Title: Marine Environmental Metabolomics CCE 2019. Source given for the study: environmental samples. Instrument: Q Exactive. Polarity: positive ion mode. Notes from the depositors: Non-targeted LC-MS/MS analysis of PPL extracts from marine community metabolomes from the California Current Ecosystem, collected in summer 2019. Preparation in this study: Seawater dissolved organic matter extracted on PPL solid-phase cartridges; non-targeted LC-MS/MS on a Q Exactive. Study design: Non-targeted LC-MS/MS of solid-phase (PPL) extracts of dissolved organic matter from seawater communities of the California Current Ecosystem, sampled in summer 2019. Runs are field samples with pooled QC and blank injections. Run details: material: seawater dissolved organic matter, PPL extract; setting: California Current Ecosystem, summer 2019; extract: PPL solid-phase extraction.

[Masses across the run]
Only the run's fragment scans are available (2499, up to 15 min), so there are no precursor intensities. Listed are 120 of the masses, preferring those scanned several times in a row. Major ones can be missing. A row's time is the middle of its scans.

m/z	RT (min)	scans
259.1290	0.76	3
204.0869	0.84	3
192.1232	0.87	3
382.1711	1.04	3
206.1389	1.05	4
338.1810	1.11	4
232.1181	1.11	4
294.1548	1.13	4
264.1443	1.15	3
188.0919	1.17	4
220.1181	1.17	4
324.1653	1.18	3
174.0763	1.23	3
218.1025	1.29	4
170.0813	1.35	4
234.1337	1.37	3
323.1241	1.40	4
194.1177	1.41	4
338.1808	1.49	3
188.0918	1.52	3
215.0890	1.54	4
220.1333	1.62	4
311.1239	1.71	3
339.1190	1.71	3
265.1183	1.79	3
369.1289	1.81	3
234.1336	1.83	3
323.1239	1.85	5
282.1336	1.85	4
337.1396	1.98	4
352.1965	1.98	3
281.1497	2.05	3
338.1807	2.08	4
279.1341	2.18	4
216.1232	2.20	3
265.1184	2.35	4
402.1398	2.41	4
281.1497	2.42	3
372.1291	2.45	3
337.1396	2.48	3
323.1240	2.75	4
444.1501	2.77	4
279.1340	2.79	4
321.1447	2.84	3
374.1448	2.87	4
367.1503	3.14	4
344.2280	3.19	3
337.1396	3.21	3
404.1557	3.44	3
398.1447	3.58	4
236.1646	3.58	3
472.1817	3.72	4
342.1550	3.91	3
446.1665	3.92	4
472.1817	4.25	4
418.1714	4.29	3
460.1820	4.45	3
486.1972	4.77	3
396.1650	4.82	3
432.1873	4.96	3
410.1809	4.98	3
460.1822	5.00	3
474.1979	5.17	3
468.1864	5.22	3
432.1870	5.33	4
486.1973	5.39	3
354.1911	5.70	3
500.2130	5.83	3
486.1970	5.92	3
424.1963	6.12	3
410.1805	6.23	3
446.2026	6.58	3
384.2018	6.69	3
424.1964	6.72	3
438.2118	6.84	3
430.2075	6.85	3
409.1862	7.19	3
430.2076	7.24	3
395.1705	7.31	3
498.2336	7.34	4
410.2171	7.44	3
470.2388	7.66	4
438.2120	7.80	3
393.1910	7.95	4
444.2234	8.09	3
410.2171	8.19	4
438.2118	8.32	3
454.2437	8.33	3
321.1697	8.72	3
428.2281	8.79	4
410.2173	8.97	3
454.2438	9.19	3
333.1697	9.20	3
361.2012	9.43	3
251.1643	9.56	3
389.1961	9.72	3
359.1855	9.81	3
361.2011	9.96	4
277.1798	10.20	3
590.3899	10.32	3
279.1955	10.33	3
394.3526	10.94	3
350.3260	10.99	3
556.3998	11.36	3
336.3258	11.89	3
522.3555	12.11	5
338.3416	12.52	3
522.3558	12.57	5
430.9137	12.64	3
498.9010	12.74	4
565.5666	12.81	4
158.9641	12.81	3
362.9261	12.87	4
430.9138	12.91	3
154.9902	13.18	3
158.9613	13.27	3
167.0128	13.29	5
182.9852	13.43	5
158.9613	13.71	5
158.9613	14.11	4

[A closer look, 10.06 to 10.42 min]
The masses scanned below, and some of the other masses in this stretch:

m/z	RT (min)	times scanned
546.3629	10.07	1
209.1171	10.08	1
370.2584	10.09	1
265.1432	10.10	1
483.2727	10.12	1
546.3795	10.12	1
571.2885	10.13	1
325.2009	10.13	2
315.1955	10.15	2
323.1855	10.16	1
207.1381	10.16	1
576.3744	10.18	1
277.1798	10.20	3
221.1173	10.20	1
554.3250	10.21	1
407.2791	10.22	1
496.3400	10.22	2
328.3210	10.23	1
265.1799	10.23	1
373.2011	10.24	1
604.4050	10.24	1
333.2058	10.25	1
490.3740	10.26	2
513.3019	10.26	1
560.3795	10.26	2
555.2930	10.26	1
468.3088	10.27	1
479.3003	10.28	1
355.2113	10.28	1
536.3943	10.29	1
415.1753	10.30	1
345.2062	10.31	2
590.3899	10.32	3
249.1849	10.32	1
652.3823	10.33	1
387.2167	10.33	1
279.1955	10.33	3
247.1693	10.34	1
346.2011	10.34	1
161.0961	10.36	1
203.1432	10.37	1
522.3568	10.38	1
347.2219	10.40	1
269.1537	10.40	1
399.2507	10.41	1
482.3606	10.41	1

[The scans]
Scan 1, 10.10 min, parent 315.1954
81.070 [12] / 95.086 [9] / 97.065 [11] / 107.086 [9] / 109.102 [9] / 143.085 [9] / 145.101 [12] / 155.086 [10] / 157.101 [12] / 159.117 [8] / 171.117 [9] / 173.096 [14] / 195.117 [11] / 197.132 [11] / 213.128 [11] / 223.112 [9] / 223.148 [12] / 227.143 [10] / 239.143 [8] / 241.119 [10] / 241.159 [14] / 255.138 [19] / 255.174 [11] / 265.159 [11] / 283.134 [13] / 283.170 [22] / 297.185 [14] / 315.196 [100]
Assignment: The ion is C20H27O3+.
Peak assignments:
  315.196 = C20H27O3+ (precursor)
  297.185 = C20H25O2+ loss of H2O
  283.170 = C19H23O2+ loss of CH4O
  265.159 = C19H21O+
  255.174 = C18H23O+ loss of C2H4O2
  255.138 = C17H19O2+ loss of C3H8O
  241.159 = C17H21O+ loss of C3H6O2
  239.143 = C17H19O+ loss of C3H8O2
  227.143 = C16H19O+ loss of C4H8O2
  223.148 = C17H19+ loss of C3H8O3
  213.128 = C15H17O+
  197.132 = C15H17+
  195.117 = C15H15+
  173.096 = C12H13O+
  171.117 = C13H15+
  159.117 = C12H15+
  157.101 = C12H13+
  155.086 = C12H11+
  145.101 = C11H13+
  143.085 = C11H11+
  109.102 = C8H13+
  107.086 = C8H11+
  97.065 = C6H9O+
  95.086 = C7H11+
  81.070 = C6H9+

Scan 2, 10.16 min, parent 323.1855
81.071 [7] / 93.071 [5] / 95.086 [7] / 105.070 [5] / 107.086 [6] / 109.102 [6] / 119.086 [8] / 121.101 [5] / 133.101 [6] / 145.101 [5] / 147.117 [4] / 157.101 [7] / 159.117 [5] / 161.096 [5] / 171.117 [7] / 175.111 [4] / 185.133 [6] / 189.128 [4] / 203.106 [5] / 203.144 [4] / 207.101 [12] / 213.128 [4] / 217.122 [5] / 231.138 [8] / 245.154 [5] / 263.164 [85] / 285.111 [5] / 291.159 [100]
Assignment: Likely formula C18H26O5 ([M+H]+, ion C18H27O5+).
Peak assignments:
  291.159 = C17H23O4+ loss of CH4O
  263.164 = C16H23O3+ loss of C2H4O2
  245.154 = C16H21O2+ loss of C2H6O3
  231.138 = C15H19O2+ loss of C3H8O3
  217.122 = C14H17O2+
  213.128 = C15H17O+
  207.101 = C12H15O3+
  203.144 = C14H19O+
  189.128 = C13H17O+
  185.133 = C14H17+
  175.111 = C12H15O+
  171.117 = C13H15+
  161.096 = C11H13O+
  159.117 = C12H15+
  157.101 = C12H13+
  147.117 = C11H15+
  145.101 = C11H13+
  133.101 = C10H13+
  121.101 = C9H13+
  119.086 = C9H11+
  109.102 = C8H13+
  107.086 = C8H11+
  105.070 = C8H9+
  95.086 = C7H11+
  93.071 = C7H9+
  81.071 = C6H9+

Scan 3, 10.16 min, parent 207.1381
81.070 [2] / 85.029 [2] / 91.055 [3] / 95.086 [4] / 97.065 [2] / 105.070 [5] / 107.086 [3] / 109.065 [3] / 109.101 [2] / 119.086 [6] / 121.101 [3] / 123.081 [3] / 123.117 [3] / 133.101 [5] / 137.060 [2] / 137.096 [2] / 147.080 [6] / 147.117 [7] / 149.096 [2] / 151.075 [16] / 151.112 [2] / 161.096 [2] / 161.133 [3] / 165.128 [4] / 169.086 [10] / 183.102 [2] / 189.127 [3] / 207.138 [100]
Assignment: The ion is C13H19O2+.
Peak assignments:
  207.138 = C13H19O2+ (precursor)
  189.127 = C13H17O+ loss of H2O
  165.128 = C11H17O+ loss of C2H2O
  161.133 = C12H17+ loss of CH2O2
  161.096 = C11H13O+ loss of C2H6O
  151.112 = C10H15O+ loss of C3H4O
  151.075 = C9H11O2+ loss of C4H8
  149.096 = C10H13O+ loss of C3H6O
  147.117 = C11H15+ loss of C2H4O2
  147.080 = C10H11O+ loss of C3H8O
  137.096 = C9H13O+ loss of C4H6O
  137.060 = C8H9O2+ loss of C5H10
  133.101 = C10H13+ loss of C3H6O2
  123.117 = C9H15+ loss of C4H4O2
  123.081 = C8H11O+ loss of C5H8O
  121.101 = C9H13+ loss of C4H6O2
  119.086 = C9H11+ loss of C4H8O2
  109.101 = C8H13+ loss of C5H6O2
  109.065 = C7H9O+ loss of C6H10O
  107.086 = C8H11+
  105.070 = C8H9+
  97.065 = C6H9O+
  95.086 = C7H11+
  91.055 = C7H7+
  85.029 = C4H5O2+
  81.070 = C6H9+

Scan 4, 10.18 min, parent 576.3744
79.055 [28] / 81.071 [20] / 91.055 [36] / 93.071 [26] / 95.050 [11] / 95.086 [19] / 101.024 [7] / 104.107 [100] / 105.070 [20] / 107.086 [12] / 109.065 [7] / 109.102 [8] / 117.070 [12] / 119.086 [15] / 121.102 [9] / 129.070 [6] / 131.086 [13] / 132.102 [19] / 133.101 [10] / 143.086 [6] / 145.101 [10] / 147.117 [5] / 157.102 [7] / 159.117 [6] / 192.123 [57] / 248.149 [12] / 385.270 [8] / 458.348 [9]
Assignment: Tentative composition C29H54NO10+. This spectrum alone may not be enough to confirm it.
Peak assignments:
  458.348 = C25H48NO6+
  248.149 = C11H22NO5+
  192.123 = C8H18NO4+
  159.117 = C12H15+
  157.102 = C12H13+
  147.117 = C11H15+
  145.101 = C11H13+
  143.086 = C11H11+
  133.101 = C10H13+
  131.086 = C10H11+
  129.070 = C10H9+
  121.102 = C9H13+
  119.086 = C9H11+
  117.070 = C9H9+
  109.102 = C8H13+
  109.065 = C7H9O+
  107.086 = C8H11+
  105.070 = C8H9+
  101.024 = C4H5O3+
  95.086 = C7H11+
  95.050 = C6H7O+
  93.071 = C7H9+
  91.055 = C7H7+
  81.071 = C6H9+
  79.055 = C6H7+

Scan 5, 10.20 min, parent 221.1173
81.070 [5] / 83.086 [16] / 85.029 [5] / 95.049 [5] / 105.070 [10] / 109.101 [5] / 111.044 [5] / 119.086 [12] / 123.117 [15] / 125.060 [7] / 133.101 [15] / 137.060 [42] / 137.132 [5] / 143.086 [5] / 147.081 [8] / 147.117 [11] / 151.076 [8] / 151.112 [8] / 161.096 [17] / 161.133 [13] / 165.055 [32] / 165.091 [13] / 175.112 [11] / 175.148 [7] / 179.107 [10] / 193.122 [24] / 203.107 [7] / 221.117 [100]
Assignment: The ion is C13H17O3+. A better scan would help confirm this.
Peak assignments:
  221.117 = C13H17O3+ (precursor)
  203.107 = C13H15O2+ loss of H2O
  193.122 = C12H17O2+ loss of CO
  179.107 = C11H15O2+ loss of C2H2O
  175.112 = C12H15O+ loss of CH2O2
  165.091 = C10H13O2+ loss of C3H4O
  165.055 = C9H9O3+ loss of C4H8
  161.096 = C11H13O+ loss of C2H4O2
  151.112 = C10H15O+ loss of C3H2O2
  151.076 = C9H11O2+ loss of C4H6O
  147.117 = C11H15+ loss of C2H2O3
  147.081 = C10H11O+ loss of C3H6O2
  143.086 = C11H11+ loss of C2H6O3
  137.132 = C10H17+ loss of C3O3
  137.060 = C8H9O2+ loss of C5H8O
  133.101 = C10H13+ loss of C3H4O3
  125.060 = C7H9O2+ loss of C6H8O
  123.117 = C9H15+ loss of C4H2O3
  119.086 = C9H11+
  111.044 = C6H7O2+
  109.101 = C8H13+
  105.070 = C8H9+
  95.049 = C6H7O+
  85.029 = C4H5O2+
  83.086 = C6H11+
  81.070 = C6H9+

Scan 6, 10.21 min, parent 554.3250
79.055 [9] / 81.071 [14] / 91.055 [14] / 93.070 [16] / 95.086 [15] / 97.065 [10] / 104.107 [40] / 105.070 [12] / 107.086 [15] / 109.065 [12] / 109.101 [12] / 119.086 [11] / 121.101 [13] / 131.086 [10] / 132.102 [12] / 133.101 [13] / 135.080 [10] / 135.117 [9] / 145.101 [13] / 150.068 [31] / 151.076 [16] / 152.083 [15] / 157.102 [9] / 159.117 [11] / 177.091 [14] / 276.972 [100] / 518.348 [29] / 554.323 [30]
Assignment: Small ions: 157.102 C12H13+, 135.117 C10H15+, 135.080 C9H11O+, 133.101 C10H13+, 132.102 C6H14NO2+, 131.086 C10H11+, 121.101 C9H13+, 119.086 C9H11+, 109.101 C8H13+, 109.065 C7H9O+, 107.086 C8H11+, 105.070 C8H9+, 104.107 C5H14NO+, 97.065 C6H9O+, 95.086 C7H11+, 93.070 C7H9+, 91.055 C7H7+, 81.071 C6H9+, 79.055 C6H7+. Possible markers: 104.107 (choline).

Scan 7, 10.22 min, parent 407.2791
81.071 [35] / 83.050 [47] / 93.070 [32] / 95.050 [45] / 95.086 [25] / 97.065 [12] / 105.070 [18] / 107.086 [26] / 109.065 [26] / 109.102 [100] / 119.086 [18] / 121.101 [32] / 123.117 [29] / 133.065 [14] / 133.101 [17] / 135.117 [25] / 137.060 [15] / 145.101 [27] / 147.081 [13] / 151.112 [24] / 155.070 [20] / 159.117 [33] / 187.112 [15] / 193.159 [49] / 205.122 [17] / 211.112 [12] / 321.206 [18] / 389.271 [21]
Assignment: The ion is C24H39O5+.
Peak assignments:
  389.271 = C24H37O4+ loss of H2O
  321.206 = C19H29O4+ loss of C5H10O
  211.112 = C15H15O+
  205.122 = C13H17O2+
  193.159 = C13H21O+
  187.112 = C13H15O+
  159.117 = C12H15+
  155.070 = C8H11O3+
  151.112 = C10H15O+
  147.081 = C10H11O+
  145.101 = C11H13+
  137.060 = C8H9O2+
  135.117 = C10H15+
  133.101 = C10H13+
  133.065 = C9H9O+
  123.117 = C9H15+
  121.101 = C9H13+
  119.086 = C9H11+
  109.102 = C8H13+
  109.065 = C7H9O+
  107.086 = C8H11+
  105.070 = C8H9+
  97.065 = C6H9O+
  95.086 = C7H11+
  95.050 = C6H7O+
  93.070 = C7H9+
  83.050 = C5H7O+
  81.071 = C6H9+

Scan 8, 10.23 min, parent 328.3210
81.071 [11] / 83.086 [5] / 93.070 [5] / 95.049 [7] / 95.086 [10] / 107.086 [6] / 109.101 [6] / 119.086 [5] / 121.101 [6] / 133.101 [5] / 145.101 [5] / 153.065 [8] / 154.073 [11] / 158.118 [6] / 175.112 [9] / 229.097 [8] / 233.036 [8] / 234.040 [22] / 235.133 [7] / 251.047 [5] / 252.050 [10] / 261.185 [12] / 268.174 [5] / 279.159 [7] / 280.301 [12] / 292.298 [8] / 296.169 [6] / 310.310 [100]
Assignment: The ion is C20H42NO2+.
Peak assignments:
  310.310 = C20H40NO+ loss of H2O
  280.301 = C19H38N+ loss of CH4O2
  158.118 = C8H16NO2+
  133.101 = C10H13+
  121.101 = C9H13+
  119.086 = C9H11+
  109.101 = C8H13+
  107.086 = C8H11+
  95.086 = C7H11+
  95.049 = C6H7O+
  93.070 = C7H9+
  83.086 = C6H11+
  81.071 = C6H9+

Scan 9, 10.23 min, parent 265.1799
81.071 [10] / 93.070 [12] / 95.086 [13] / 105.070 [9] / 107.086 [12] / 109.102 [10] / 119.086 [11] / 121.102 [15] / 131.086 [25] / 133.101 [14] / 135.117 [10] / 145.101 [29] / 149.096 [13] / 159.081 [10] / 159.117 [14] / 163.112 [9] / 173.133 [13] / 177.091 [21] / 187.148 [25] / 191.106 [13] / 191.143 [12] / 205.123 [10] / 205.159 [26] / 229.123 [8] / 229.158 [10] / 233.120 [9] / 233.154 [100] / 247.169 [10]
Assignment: Likely formula C16H24O3 ([M+H]+, ion C16H25O3+).
Peak assignments:
  233.154 = C15H21O2+ loss of CH4O
  205.159 = C14H21O+ loss of C2H4O2
  205.123 = C13H17O2+ loss of C3H8O
  191.143 = C13H19O+ loss of C3H6O2
  191.106 = C12H15O2+ loss of C4H10O
  187.148 = C14H19+ loss of C2H6O3
  177.091 = C11H13O2+ loss of C5H12O
  173.133 = C13H17+ loss of C3H8O3
  163.112 = C11H15O+
  159.117 = C12H15+
  149.096 = C10H13O+
  145.101 = C11H13+
  135.117 = C10H15+
  133.101 = C10H13+
  131.086 = C10H11+
  121.102 = C9H13+
  119.086 = C9H11+
  109.102 = C8H13+
  107.086 = C8H11+
  105.070 = C8H9+
  95.086 = C7H11+
  93.070 = C7H9+
  81.071 = C6H9+

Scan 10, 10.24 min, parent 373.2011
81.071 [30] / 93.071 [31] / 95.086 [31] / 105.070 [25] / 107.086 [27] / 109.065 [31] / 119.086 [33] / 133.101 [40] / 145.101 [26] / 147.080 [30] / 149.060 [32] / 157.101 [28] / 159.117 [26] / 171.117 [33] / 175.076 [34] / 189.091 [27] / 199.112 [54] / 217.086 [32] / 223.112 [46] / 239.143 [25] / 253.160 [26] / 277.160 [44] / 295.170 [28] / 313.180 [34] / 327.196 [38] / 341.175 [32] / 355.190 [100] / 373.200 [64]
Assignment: Losses from the precursor: CH2O2 to 327.196, C2H4O2 to 313.180. Small ions: 159.117 C12H15+, 157.101 C12H13+, 145.101 C11H13+, 133.101 C10H13+, 119.086 C9H11+, 109.065 C7H9O+, 107.086 C8H11+, 105.070 C8H9+, 95.086 C7H11+, 93.071 C7H9+, 81.071 C6H9+.

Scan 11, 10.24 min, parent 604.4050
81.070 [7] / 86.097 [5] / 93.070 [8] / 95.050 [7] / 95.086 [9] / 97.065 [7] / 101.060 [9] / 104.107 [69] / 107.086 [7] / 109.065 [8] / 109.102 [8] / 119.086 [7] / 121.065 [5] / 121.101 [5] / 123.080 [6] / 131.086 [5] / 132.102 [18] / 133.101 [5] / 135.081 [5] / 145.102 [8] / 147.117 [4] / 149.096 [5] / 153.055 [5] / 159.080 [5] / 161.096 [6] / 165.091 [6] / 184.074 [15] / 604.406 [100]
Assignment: Tentative composition C31H58NO10+. This spectrum alone may not be enough to confirm it.
Peak assignments:
  604.406 = C31H58NO10+ (precursor)
  165.091 = C10H13O2+
  161.096 = C11H13O+
  159.080 = C11H11O+
  153.055 = C8H9O3+
  149.096 = C10H13O+
  147.117 = C11H15+
  145.102 = C11H13+
  135.081 = C9H11O+
  133.101 = C10H13+
  131.086 = C10H11+
  123.080 = C8H11O+
  121.101 = C9H13+
  121.065 = C8H9O+
  119.086 = C9H11+
  109.102 = C8H13+
  109.065 = C7H9O+
  107.086 = C8H11+
  101.060 = C5H9O2+
  97.065 = C6H9O+
  95.086 = C7H11+
  95.050 = C6H7O+
  93.070 = C7H9+
  81.070 = C6H9+

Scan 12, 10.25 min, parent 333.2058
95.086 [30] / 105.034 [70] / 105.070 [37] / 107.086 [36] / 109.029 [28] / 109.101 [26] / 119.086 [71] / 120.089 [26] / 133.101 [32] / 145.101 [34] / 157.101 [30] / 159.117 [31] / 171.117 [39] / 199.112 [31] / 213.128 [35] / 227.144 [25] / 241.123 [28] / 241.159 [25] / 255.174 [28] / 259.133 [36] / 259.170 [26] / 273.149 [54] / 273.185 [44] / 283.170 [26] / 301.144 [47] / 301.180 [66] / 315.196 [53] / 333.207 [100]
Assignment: The ion is C20H29O4+.
Peak assignments:
  333.207 = C20H29O4+ (precursor)
  315.196 = C20H27O3+ loss of H2O
  301.180 = C19H25O3+ loss of CH4O
  283.170 = C19H23O2+
  273.185 = C18H25O2+ loss of C2H4O2
  273.149 = C17H21O3+ loss of C3H8O
  259.170 = C17H23O2+ loss of C3H6O2
  259.133 = C16H19O3+ loss of C4H10O
  255.174 = C18H23O+ loss of C2H6O3
  241.159 = C17H21O+ loss of C3H8O3
  227.144 = C16H19O+
  213.128 = C15H17O+
  199.112 = C14H15O+
  171.117 = C13H15+
  159.117 = C12H15+
  157.101 = C12H13+
  145.101 = C11H13+
  133.101 = C10H13+
  119.086 = C9H11+
  109.101 = C8H13+
  109.029 = C6H5O2+
  107.086 = C8H11+
  105.070 = C8H9+
  105.034 = C7H5O+
  95.086 = C7H11+

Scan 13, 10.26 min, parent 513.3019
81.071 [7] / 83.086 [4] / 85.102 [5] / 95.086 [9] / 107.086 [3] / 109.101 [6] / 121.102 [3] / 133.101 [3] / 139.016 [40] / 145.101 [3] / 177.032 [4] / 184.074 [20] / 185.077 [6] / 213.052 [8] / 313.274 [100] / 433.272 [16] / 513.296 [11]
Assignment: Small ions: 109.101 C8H13+, 95.086 C7H11+, 81.071 C6H9+.

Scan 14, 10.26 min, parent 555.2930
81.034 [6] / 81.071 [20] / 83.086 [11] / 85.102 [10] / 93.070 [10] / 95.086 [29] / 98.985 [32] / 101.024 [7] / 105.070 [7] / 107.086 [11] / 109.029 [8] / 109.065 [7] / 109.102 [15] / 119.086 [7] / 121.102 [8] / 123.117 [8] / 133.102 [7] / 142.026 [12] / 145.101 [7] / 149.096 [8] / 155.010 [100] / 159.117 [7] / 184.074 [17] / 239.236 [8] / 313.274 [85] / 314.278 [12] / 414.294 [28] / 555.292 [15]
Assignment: Likely the lipid LPI 16:0 (C25H49O12P, [M+H-H2O]+). A better scan would help confirm this.
Peak assignments:
  555.292 = C25H48O11P+ (precursor)
  313.274 = C19H37O3+
  159.117 = C12H15+
  155.010 = C3H8O5P+
  149.096 = C10H13O+
  145.101 = C11H13+
  142.026 = C6H6O4+•
  133.102 = C10H13+
  123.117 = C9H15+
  121.102 = C9H13+
  119.086 = C9H11+
  109.102 = C8H13+
  109.065 = C7H9O+
  109.029 = C6H5O2+
  107.086 = C8H11+
  105.070 = C8H9+
  101.024 = C4H5O3+
  98.985 = H4O4P+
  95.086 = C7H11+
  93.070 = C7H9+
  85.102 = C6H13+
  83.086 = C6H11+
  81.071 = C6H9+
  81.034 = C5H5O+

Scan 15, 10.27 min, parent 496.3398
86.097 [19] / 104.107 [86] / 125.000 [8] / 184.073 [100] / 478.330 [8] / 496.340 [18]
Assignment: lysophosphatidylcholine; LPC 16:0; C24H50NO7P; [M+H]+.
Peak assignments:
  496.340 = C24H51NO7P+ (precursor)
  478.330 = C24H49NO6P+ loss of H2O
  184.073 = C5H15NO4P+
  125.000 = C2H6O4P+
  104.107 = C5H14NO+
  86.097 = C5H12N+

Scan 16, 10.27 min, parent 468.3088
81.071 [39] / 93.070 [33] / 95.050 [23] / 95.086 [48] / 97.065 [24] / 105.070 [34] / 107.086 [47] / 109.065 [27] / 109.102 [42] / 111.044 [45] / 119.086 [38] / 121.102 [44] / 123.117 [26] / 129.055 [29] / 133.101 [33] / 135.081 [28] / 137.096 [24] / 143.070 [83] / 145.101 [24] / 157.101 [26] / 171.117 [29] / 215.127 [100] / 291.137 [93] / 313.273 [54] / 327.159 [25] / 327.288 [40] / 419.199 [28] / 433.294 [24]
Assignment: The ion is C22H47NO7P+. Likely class: Glycerophospholipids. A better scan would help confirm this.
Peak assignments:
  171.117 = C13H15+
  157.101 = C12H13+
  145.101 = C11H13+
  143.070 = C7H11O3+
  137.096 = C9H13O+
  135.081 = C9H11O+
  133.101 = C10H13+
  129.055 = C6H9O3+
  123.117 = C9H15+
  121.102 = C9H13+
  119.086 = C9H11+
  111.044 = C6H7O2+
  109.102 = C8H13+
  109.065 = C7H9O+
  107.086 = C8H11+
  105.070 = C8H9+
  97.065 = C6H9O+
  95.086 = C7H11+
  95.050 = C6H7O+
  93.070 = C7H9+
  81.071 = C6H9+

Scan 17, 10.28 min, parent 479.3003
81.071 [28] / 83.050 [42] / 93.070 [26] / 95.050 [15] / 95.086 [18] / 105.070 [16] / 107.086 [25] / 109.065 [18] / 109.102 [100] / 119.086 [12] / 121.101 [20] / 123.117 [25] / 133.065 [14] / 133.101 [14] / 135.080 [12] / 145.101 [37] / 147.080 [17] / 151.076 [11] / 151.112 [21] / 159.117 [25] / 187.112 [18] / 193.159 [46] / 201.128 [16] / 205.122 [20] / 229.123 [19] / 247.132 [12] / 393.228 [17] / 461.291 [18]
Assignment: The ion is C27H43O7+.
Peak assignments:
  461.291 = C27H41O6+ loss of H2O
  393.228 = C22H33O6+ loss of C5H10O
  229.123 = C15H17O2+
  205.122 = C13H17O2+
  201.128 = C14H17O+
  193.159 = C13H21O+
  187.112 = C13H15O+
  159.117 = C12H15+
  151.112 = C10H15O+
  151.076 = C9H11O2+
  147.080 = C10H11O+
  145.101 = C11H13+
  135.080 = C9H11O+
  133.101 = C10H13+
  133.065 = C9H9O+
  123.117 = C9H15+
  121.101 = C9H13+
  119.086 = C9H11+
  109.102 = C8H13+
  109.065 = C7H9O+
  107.086 = C8H11+
  105.070 = C8H9+
  95.086 = C7H11+
  95.050 = C6H7O+
  93.070 = C7H9+
  83.050 = C5H7O+
  81.071 = C6H9+

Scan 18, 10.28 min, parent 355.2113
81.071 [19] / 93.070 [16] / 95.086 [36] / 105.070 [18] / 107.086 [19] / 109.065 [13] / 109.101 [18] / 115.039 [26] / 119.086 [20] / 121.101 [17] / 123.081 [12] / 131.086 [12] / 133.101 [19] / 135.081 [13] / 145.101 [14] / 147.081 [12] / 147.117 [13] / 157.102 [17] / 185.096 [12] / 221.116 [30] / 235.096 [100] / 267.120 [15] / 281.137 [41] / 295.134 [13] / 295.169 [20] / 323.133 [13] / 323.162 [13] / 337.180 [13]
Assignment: Small ions: 157.102 C12H13+, 147.117 C11H15+, 145.101 C11H13+, 135.081 C9H11O+, 133.101 C10H13+, 131.086 C10H11+, 123.081 C8H11O+, 121.101 C9H13+, 119.086 C9H11+, 115.039 C5H7O3+, 109.101 C8H13+, 109.065 C7H9O+, 107.086 C8H11+, 105.070 C8H9+, 95.086 C7H11+, 93.070 C7H9+, 81.071 C6H9+.

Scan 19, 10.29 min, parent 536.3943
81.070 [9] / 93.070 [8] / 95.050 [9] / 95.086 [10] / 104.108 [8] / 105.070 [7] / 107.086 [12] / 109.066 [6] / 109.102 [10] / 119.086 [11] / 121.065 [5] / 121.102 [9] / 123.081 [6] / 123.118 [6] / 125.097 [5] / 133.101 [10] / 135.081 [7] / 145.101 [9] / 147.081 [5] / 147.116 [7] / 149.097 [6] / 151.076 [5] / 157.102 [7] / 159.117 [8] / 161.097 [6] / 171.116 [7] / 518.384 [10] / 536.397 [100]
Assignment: Ion C31H54NO6+; neutral C31H53NO6, RDBE 6; structure open.
Peak assignments:
  536.397 = C31H54NO6+ (precursor)
  518.384 = C31H52NO5+ loss of H2O
  171.116 = C13H15+
  161.097 = C11H13O+
  159.117 = C12H15+
  157.102 = C12H13+
  151.076 = C9H11O2+
  149.097 = C10H13O+
  147.116 = C11H15+
  147.081 = C10H11O+
  145.101 = C11H13+
  135.081 = C9H11O+
  133.101 = C10H13+
  125.097 = C8H13O+
  123.118 = C9H15+
  123.081 = C8H11O+
  121.102 = C9H13+
  121.065 = C8H9O+
  119.086 = C9H11+
  109.102 = C8H13+
  109.066 = C7H9O+
  107.086 = C8H11+
  105.070 = C8H9+
  104.108 = C5H14NO+
  95.086 = C7H11+
  95.050 = C6H7O+
  93.070 = C7H9+
  81.070 = C6H9+

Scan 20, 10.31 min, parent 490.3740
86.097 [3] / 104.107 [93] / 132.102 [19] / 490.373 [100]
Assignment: Likely LDGCC 16:0, CCCCCCCCCCCCCCCC(=O)OCC(O)COC(OCC[N+](C)(C)C)C(=O)[O-] or a close isomer (C26H51NO7, [M+H]+).
Peak assignments:
  490.373 = C26H52NO7+ (precursor)
  132.102 = C6H14NO2+
  104.107 = C5H14NO+

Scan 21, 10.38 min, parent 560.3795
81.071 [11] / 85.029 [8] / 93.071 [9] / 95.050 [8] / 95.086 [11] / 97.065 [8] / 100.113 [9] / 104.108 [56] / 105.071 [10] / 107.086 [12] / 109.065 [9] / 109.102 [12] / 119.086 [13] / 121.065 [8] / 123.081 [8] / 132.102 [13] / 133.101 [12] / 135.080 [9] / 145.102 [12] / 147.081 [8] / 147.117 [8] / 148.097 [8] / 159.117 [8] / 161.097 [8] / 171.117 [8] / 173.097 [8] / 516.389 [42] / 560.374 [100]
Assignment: Formula candidates: C29H54NO9+ 0.67. Under C29H54NO9+: assigned ions: 516.389 C28H54NO7+, 173.097 C12H13O+, 171.117 C13H15+, 161.097 C11H13O+, 159.117 C12H15+, 148.097 C6H14NO3+, 147.117 C11H15+, 147.081 C10H11O+, 145.102 C11H13+, 135.080 C9H11O+, 133.101 C10H13+, 132.102 C6H14NO2+, 123.081 C8H11O+, 121.065 C8H9O+, 119.086 C9H11+, 109.102 C8H13+, 109.065 C7H9O+, 107.086 C8H11+, 105.071 C8H9+, 104.108 C5H14NO+, 100.113 C6H14N+, 97.065 C6H9O+, 95.086 C7H11+, 95.050 C6H7O+, 93.071 C7H9+, 85.029 C4H5O2+, 81.071 C6H9+.

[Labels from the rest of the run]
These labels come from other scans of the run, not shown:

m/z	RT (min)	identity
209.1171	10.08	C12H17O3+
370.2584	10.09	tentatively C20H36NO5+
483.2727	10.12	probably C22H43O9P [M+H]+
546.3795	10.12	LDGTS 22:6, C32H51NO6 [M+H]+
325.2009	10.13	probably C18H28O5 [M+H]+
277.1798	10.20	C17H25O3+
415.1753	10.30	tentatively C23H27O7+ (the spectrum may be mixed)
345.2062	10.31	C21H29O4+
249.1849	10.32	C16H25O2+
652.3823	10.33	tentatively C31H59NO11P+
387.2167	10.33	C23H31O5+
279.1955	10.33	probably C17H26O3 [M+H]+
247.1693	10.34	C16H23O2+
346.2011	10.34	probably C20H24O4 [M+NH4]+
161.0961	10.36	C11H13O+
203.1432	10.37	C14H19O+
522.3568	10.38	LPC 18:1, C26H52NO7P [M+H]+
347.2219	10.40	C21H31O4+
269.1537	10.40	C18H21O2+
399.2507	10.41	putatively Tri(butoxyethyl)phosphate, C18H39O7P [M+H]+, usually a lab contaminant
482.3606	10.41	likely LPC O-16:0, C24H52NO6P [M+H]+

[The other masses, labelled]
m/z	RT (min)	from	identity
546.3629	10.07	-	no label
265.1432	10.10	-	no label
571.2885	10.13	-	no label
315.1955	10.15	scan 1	C20H27O3+
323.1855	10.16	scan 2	probably C18H26O5 [M+H]+
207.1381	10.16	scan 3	C13H19O2+
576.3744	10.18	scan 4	tentatively C29H54NO10+
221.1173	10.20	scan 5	probably C13H17O3+
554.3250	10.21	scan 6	no label
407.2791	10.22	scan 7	C24H39O5+
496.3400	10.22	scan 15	LPC 16:0, C24H50NO7P [M+H]+
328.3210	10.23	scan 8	C20H42NO2+
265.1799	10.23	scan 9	probably C16H24O3 [M+H]+
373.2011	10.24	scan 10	no label
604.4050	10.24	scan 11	tentatively C31H58NO10+
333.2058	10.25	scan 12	C20H29O4+
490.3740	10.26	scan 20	likely LDGCC 16:0 or an isomer, C26H51NO7 [M+H]+
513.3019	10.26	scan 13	no label
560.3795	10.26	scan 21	no label
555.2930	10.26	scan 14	likely LPI 16:0, C25H49O12P [M+H-H2O]+
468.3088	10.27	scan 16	probably C22H47NO7P+
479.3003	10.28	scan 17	C27H43O7+
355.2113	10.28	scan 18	no label
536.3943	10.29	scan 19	C31H54NO6+
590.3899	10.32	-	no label